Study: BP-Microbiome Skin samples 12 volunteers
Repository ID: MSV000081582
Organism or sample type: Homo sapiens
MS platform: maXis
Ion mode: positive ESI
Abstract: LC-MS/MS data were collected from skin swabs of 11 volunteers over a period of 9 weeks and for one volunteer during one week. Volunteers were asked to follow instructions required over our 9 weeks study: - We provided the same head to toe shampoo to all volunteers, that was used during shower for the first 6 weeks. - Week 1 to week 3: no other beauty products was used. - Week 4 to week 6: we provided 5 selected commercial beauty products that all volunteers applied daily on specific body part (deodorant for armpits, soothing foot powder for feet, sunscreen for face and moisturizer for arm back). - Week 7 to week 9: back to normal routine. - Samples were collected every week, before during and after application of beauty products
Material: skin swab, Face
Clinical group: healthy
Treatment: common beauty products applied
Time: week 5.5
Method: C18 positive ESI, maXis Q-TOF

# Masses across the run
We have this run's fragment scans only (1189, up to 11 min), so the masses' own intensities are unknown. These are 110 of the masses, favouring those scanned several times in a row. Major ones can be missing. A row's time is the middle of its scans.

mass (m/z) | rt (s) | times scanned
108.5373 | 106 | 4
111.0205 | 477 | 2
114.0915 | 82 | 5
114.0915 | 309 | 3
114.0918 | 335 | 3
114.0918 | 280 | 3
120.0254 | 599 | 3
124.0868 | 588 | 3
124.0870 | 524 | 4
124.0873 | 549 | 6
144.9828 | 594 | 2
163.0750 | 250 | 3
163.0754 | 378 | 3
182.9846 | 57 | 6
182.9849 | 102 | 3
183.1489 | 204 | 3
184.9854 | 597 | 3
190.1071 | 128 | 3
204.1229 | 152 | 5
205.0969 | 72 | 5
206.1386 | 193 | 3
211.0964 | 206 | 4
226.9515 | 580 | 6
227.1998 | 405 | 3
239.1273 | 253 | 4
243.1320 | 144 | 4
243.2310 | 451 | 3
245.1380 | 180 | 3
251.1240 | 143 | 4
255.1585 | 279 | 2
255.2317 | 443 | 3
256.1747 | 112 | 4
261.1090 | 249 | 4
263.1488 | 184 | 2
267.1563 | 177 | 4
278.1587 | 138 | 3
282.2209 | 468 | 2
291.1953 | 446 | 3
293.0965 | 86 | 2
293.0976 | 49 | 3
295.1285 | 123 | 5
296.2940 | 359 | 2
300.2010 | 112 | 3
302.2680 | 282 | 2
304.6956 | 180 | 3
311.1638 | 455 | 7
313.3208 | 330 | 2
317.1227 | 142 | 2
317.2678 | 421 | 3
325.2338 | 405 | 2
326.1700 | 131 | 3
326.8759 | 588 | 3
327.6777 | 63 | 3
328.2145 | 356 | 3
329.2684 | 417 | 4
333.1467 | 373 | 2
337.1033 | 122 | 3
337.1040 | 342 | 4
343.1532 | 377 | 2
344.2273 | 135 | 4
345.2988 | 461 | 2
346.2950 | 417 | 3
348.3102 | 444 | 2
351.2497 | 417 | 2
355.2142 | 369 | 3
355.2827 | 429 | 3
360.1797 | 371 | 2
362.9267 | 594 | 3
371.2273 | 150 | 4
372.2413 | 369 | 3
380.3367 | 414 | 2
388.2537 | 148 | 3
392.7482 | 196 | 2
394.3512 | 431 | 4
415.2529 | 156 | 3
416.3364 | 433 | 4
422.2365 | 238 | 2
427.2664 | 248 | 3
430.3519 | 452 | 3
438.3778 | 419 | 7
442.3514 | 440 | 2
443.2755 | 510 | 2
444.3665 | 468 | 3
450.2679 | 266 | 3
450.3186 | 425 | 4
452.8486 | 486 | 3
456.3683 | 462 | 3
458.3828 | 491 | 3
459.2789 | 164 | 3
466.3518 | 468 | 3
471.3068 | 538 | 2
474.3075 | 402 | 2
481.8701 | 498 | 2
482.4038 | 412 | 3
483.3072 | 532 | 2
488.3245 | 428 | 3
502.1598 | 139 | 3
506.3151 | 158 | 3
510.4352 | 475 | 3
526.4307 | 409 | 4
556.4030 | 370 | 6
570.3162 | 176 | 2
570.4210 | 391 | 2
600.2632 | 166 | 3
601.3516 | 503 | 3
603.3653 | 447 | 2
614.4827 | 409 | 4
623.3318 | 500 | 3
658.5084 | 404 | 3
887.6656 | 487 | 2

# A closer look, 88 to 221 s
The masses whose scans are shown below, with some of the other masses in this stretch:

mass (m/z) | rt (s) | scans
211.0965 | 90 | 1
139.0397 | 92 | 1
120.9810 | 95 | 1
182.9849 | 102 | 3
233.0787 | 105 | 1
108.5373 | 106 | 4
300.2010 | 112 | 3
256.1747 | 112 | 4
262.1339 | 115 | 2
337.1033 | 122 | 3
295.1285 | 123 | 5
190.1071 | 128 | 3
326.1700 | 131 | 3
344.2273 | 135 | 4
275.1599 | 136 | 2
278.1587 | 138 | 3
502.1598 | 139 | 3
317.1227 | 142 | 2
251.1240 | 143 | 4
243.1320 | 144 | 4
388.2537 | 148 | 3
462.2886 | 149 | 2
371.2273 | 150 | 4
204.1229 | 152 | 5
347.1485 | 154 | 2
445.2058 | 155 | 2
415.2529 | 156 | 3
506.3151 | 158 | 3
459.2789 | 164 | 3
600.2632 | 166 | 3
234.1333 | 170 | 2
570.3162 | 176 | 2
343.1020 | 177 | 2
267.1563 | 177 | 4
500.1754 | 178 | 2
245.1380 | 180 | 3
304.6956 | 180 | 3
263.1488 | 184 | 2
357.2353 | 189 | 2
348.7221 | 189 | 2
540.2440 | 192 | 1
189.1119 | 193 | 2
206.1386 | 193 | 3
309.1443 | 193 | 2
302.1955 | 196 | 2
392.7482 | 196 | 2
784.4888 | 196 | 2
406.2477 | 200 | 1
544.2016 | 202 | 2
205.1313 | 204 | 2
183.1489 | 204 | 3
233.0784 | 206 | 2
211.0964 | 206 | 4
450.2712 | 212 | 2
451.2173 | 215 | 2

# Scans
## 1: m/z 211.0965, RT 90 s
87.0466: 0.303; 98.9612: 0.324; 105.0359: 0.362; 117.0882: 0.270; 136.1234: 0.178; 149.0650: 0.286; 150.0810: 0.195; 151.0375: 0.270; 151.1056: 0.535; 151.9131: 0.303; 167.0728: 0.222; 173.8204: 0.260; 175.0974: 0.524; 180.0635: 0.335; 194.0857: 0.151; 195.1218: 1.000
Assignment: Composition C11H15O4+; not identified further. This scan alone may not settle the call. Much of the strong signal is not assigned to this ion.

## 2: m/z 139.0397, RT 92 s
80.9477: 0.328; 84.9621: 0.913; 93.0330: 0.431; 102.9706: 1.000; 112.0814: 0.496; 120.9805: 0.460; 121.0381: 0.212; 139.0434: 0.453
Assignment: Best ion formula, uncertain: C7H7O3+. This scan alone may not settle the call. Much of the strong signal is not assigned to this ion.

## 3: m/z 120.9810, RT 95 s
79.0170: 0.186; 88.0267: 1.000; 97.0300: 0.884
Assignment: Reads as inorganic or metal-containing ion. This scan alone may not settle the call. Estimated probability 0.68.

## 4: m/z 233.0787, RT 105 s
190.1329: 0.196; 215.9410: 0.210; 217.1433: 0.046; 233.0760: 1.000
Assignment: Best ion formula, uncertain: C11H14NaO4+. This ion alone may not settle the call.

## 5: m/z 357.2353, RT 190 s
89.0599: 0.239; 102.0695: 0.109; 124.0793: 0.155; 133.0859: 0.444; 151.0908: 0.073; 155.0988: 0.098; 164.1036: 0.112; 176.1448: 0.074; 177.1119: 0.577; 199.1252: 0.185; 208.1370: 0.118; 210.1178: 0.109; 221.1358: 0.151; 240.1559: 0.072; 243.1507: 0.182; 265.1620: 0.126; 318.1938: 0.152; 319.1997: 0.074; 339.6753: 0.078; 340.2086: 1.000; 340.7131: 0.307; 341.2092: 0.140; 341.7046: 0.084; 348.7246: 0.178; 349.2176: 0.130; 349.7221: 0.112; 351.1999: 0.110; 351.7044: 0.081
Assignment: Precursor loses NH3 to 340.2086. By mass alone: 89.0599 C4H9O2+. Possible markers: 89.0599 (polyethylene glycol unit). Formula candidates: C18H33N2O5+, score 0.34. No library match.

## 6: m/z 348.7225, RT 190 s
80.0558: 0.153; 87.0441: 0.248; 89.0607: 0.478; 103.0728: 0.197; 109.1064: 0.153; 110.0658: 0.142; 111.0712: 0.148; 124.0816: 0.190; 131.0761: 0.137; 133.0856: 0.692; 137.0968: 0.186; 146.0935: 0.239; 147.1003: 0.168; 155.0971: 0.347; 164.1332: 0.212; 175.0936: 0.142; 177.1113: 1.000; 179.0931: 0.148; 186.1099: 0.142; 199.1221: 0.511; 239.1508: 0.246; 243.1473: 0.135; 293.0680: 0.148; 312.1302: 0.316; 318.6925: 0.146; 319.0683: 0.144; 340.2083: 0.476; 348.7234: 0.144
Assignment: By mass alone: 89.0607 C4H9O2+, 87.0441 C4H7O2+. Possible markers: 89.0607 (polyethylene glycol unit). No confident formula. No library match.

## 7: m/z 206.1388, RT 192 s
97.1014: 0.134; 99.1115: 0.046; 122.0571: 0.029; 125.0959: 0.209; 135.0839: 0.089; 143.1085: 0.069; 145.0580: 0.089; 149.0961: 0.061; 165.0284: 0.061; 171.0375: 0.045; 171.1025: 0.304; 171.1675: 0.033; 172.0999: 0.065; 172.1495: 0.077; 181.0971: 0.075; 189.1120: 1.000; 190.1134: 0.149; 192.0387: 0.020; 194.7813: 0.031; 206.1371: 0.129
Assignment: [M+NH4]+ of C9H16O4, probably Azelaic acid, O=C(O)CCCCCCCC(=O)O. This scan alone may not settle the call. Estimated probability 0.84.
Chance of each structure for C9H16O4 [M+NH4]+:
  Azelaic acid, O=C(O)CCCCCCCC(=O)O, p=84%
  not listed, p=16%
Peak formulas, by exact mass:
  206.1371: C9H20NO4+ precursor
  189.1120: C9H17O4+ (loss of NH3)
  171.1025: C9H15O3+ (loss of H2O + NH3)
  125.0959: C8H13O+
  97.1014: C7H13+

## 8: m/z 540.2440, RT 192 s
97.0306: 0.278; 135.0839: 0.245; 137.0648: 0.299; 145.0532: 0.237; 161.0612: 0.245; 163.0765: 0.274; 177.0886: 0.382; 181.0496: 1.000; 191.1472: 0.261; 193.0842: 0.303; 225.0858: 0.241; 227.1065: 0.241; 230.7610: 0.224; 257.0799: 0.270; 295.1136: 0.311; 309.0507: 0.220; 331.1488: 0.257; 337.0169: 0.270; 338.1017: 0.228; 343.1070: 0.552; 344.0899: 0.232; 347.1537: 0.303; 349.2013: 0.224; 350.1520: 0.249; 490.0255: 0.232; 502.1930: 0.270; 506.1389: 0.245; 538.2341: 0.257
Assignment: Best ion formula, uncertain: C26H38NO11+.

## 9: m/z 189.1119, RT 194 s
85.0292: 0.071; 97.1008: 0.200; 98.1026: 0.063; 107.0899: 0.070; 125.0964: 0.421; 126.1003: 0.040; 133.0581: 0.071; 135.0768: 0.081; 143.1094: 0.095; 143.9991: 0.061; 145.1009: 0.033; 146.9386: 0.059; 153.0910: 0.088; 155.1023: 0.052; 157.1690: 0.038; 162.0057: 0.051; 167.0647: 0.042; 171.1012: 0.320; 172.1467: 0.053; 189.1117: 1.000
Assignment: Appears at about the same time as scan 7, and the two masses fit one molecule, C9H16O4, as [M+NH4]+ there and [M+H]+ here. So this ion is probably C9H17O4+.
Chance of each structure for C9H16O4 [M+H]+:
  Azelaic acid, O=C(O)CCCCCCCC(=O)O, p=36%
  not listed, p=64%
Peak formulas, by exact mass:
  189.1117: C9H17O4+ precursor
  171.1012: C9H15O3+ (loss of H2O)
  153.0910: C9H13O2+ (loss of 2 H2O)
  125.0964: C8H13O+ (loss of CH2O2 + H2O)
  97.1008: C7H13+ (loss of C2H4O4)
  85.0292: C4H5O2+

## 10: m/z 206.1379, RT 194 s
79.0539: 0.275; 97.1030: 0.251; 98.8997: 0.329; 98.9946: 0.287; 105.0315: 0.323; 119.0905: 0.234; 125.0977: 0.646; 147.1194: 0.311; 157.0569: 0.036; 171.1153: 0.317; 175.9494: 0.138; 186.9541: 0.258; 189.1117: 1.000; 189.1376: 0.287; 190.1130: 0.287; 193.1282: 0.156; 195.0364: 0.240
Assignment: Composition C9H20NO4+; not identified further. Much of the strong signal is not assigned to this ion.

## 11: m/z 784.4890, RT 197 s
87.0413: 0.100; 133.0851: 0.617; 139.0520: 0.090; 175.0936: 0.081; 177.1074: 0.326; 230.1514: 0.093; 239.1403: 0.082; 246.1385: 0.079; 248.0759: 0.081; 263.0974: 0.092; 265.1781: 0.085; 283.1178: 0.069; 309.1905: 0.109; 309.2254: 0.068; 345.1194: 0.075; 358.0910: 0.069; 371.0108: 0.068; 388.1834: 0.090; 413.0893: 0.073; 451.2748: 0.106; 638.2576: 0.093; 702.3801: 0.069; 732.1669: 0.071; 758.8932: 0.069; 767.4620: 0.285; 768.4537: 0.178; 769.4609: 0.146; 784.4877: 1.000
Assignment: Best ion formula, uncertain: C34H74NO18+. This scan alone may not settle the call. Estimated probability 0.74.
Peak formulas, by exact mass:
  784.4877: C34H74NO18+ precursor
  768.4537: C33H70NO18+ (loss of CH4)
  767.4620: C34H71O18+ (loss of NH3)
  388.1834: C14H30NO11+
  345.1194: C15H21O9+
  309.2254: C15H33O6+
  309.1905: C14H29O7+
  283.1178: C14H19O6+
  265.1781: C16H25O3+
  248.0759: C9H14NO7+
  133.0851: C6H13O3+

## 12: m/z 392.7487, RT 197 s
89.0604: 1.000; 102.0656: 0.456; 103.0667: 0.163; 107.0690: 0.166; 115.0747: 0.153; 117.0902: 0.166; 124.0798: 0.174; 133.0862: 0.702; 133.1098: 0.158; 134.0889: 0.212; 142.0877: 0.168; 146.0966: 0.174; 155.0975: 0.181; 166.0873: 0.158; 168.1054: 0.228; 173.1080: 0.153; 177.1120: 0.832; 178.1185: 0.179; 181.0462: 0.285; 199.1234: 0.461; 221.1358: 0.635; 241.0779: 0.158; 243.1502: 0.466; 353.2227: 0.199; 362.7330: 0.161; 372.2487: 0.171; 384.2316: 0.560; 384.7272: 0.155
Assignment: By mass alone: 146.0966 C10H12N+, 107.0690 C4H11O3+, 89.0604 C4H9O2+. Possible markers: 89.0604 (polyethylene glycol unit). No confident formula. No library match.

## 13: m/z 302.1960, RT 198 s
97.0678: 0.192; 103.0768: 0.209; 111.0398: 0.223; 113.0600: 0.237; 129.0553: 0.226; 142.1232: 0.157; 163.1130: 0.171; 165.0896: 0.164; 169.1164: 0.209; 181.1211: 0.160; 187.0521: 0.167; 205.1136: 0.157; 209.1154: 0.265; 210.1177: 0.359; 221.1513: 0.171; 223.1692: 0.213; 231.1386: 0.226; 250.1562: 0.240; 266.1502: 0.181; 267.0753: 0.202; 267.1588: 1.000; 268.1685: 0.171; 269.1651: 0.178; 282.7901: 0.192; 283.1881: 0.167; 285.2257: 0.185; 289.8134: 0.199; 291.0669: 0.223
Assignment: Best ion formula, uncertain: C15H28NO5+. Much of the strong signal is not assigned to this ion.

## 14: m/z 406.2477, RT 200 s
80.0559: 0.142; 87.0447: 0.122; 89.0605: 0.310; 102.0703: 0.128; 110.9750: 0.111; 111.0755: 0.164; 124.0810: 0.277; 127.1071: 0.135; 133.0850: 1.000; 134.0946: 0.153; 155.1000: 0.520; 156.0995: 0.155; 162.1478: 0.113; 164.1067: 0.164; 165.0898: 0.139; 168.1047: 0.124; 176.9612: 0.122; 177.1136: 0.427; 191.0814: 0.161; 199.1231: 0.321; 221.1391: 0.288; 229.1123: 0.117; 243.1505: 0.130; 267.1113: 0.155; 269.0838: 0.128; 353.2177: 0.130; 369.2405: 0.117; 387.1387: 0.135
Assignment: By mass alone: 162.1478 C8H20NO2+, 89.0605 C4H9O2+, 87.0447 C4H7O2+. Possible markers: 89.0605 (polyethylene glycol unit). No confident formula. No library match.

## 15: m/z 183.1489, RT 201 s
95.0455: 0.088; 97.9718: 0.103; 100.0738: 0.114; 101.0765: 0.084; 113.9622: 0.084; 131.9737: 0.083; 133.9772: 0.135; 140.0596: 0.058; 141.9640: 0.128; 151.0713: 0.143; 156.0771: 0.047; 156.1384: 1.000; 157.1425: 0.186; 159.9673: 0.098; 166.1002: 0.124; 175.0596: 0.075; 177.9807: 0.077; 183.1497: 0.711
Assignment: C10H19N2O+; most likely C10H18N2O as [M+H]+. No structure assigned. This scan alone may not settle the call. Estimated probability 0.89.
Peak formulas, by exact mass:
  183.1497: C10H19N2O+ precursor
  156.1384: C9H18NO+ (loss of HCN)

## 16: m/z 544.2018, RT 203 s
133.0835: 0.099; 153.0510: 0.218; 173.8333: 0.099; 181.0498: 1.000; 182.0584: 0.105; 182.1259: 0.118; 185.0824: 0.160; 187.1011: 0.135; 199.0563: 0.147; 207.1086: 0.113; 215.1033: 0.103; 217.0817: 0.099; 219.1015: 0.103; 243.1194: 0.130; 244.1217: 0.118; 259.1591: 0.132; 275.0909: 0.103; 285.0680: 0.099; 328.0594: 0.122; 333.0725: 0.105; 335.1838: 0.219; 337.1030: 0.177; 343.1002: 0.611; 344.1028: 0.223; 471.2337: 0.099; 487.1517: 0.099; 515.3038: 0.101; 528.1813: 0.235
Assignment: C24H34NO13+; most likely C24H30O13 as [M+NH4]+. No structure assigned. This scan alone may not settle the call. Estimated probability 0.92.
Chance of each structure for C24H30O13 [M+NH4]+:
  COc1cc(C(=O)OCC2OC(Oc3cc(OC)c(OC)c(OC)c3)C(O)C(O)C2O)cc(OC)c1O, p=17%
  not listed, p=83%
Peak formulas, by exact mass:
  343.1002: C15H19O9+
  335.1838: C19H27O5+
  275.0909: C15H15O5+
  219.1015: C13H15O3+
  182.0584: C12H8NO+
  181.0498: C9H9O4+

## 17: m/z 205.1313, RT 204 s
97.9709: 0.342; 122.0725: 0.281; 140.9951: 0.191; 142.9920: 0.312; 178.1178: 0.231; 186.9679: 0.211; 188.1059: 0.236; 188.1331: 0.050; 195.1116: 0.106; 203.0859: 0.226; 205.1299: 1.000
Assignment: Appears at about the same time as scan 15, and the two masses fit one molecule, C10H18N2O, as [M+H]+ there and [M+Na]+ here. So this ion is probably C10H18N2NaO+.

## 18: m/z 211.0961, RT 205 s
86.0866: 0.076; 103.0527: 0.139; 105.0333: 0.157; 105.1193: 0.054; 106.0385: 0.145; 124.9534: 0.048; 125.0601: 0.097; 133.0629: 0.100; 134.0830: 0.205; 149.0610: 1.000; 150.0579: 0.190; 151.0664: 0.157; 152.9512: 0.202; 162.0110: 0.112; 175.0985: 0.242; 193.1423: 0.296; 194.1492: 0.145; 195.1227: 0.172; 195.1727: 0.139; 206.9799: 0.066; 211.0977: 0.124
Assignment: Composition C11H15O4+; not identified further. This scan alone may not settle the call. Much of the strong signal is not assigned to this ion.

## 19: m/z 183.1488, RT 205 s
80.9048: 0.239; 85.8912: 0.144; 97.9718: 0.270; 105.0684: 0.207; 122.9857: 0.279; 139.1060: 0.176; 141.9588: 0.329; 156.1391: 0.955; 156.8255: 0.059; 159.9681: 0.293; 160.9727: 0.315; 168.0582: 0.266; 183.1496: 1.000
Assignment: Composition C10H19N2O+; not identified further. This scan alone may not settle the call.

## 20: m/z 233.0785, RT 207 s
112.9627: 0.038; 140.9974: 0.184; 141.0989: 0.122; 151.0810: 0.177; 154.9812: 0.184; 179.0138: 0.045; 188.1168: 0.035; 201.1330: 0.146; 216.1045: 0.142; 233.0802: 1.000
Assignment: Best ion formula, uncertain: C11H14NaO4+. This ion alone may not settle the call.

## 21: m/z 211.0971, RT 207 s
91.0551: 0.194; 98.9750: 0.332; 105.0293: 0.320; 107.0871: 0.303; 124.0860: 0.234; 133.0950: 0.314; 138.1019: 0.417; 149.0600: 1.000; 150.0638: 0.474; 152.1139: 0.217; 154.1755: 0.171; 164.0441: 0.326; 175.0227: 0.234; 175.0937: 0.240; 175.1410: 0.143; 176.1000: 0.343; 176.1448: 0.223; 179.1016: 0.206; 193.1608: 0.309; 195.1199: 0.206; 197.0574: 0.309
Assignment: Composition C11H15O4+; not identified further. This scan alone may not settle the call. Much of the strong signal is not assigned to this ion.

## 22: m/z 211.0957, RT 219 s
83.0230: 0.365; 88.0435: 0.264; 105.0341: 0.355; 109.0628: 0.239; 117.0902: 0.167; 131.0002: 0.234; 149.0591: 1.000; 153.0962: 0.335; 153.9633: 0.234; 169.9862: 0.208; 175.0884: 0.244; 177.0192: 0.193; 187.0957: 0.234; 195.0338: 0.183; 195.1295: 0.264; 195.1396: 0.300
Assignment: Best ion formula, uncertain: C11H15O4+. This scan alone may not settle the call. Much of the strong signal is not assigned to this ion.

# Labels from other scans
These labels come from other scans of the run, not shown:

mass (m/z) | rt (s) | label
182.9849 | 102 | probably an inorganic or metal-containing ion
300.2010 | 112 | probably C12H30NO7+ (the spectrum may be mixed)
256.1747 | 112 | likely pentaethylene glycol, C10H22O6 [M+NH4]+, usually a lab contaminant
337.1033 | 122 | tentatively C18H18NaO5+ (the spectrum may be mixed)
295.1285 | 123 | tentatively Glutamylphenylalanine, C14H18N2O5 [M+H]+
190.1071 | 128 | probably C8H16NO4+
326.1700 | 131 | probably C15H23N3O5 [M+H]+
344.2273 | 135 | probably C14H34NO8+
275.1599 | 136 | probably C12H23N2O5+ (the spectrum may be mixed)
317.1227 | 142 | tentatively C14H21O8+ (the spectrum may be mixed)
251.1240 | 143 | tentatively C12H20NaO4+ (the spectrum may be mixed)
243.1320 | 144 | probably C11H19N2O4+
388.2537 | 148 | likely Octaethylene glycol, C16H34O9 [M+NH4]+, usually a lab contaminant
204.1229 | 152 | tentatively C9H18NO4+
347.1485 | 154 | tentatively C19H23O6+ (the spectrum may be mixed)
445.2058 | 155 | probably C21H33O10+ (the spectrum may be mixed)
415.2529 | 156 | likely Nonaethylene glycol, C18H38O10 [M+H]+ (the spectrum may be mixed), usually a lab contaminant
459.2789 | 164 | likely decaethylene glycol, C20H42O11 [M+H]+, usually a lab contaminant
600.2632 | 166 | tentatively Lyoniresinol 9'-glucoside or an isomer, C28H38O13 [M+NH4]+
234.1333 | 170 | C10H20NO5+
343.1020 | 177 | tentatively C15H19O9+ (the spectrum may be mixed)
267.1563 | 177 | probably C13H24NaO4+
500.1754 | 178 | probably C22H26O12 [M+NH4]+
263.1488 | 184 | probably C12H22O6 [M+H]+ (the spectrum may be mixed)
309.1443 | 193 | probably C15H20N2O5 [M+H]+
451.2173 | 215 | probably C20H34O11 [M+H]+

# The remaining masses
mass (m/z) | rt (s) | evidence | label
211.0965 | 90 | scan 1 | probably C11H15O4+ (the spectrum may be mixed)
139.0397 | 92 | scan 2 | tentatively C7H7O3+ (the spectrum may be mixed)
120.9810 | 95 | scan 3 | probably an inorganic or metal-containing ion
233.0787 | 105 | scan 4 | tentatively C11H14NaO4+
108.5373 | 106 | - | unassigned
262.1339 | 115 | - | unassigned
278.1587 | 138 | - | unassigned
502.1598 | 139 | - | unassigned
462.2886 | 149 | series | likely an ethoxylated polymer, one of a series 44.026 Da apart in neutral mass
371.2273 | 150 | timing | probably [M+H]+ of the molecule that gives 388.2537 (likely Octaethylene glycol), usually a lab contaminant
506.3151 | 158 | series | likely an ethoxylated polymer, one of a series 44.026 Da apart in neutral mass
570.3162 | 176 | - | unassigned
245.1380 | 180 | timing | probably [M+H-H2O]+ of the molecule that gives 263.1488 (C12H22O6)
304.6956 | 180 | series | likely an ethoxylated polymer, one of a series 44.026 Da apart in neutral mass
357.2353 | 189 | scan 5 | unassigned
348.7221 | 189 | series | likely an ethoxylated polymer, one of a series 44.026 Da apart in neutral mass
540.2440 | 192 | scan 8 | tentatively C26H38NO11+
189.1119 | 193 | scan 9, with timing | probably [M+H]+ of the molecule that gives 206.1386 (likely Azelaic acid)
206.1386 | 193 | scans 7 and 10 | likely Azelaic acid, C9H16O4 [M+NH4]+
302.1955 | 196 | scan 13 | tentatively C15H28NO5+ (the spectrum may be mixed)
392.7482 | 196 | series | likely an ethoxylated polymer, one of a series 44.026 Da apart in neutral mass
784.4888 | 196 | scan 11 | tentatively C34H74NO18+
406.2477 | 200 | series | likely an ethoxylated polymer, one of a series 44.026 Da apart in neutral mass
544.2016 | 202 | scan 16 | probably C24H30O13 [M+NH4]+
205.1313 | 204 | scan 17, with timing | probably [M+Na]+ of the molecule that gives 183.1489 (C10H18N2O)
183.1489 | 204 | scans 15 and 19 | probably C10H18N2O [M+H]+
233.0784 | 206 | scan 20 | tentatively C11H14NaO4+
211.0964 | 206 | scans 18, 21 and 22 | probably C11H15O4+ (the spectrum may be mixed)
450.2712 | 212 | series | likely an ethoxylated polymer, one of a series 44.026 Da apart in neutral mass

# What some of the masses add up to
- At 148 s, 2 masses probably come from one molecule, likely Octaethylene glycol (C16H34O9), usually a lab contaminant: 388.2537 [M+NH4]+ and 371.2273 [M+H]+.
- At 184 s, 2 masses probably come from one molecule, C12H22O6: 263.1488 [M+H]+ and 245.1380 [M+H-H2O]+.
- At 193 s, 2 masses probably come from one molecule, likely Azelaic acid (C9H16O4): 206.1386 [M+NH4]+ and 189.1119 [M+H]+.
- At 204 s, 2 masses probably come from one molecule, C10H18N2O: 183.1489 [M+H]+ and 205.1313 [M+Na]+.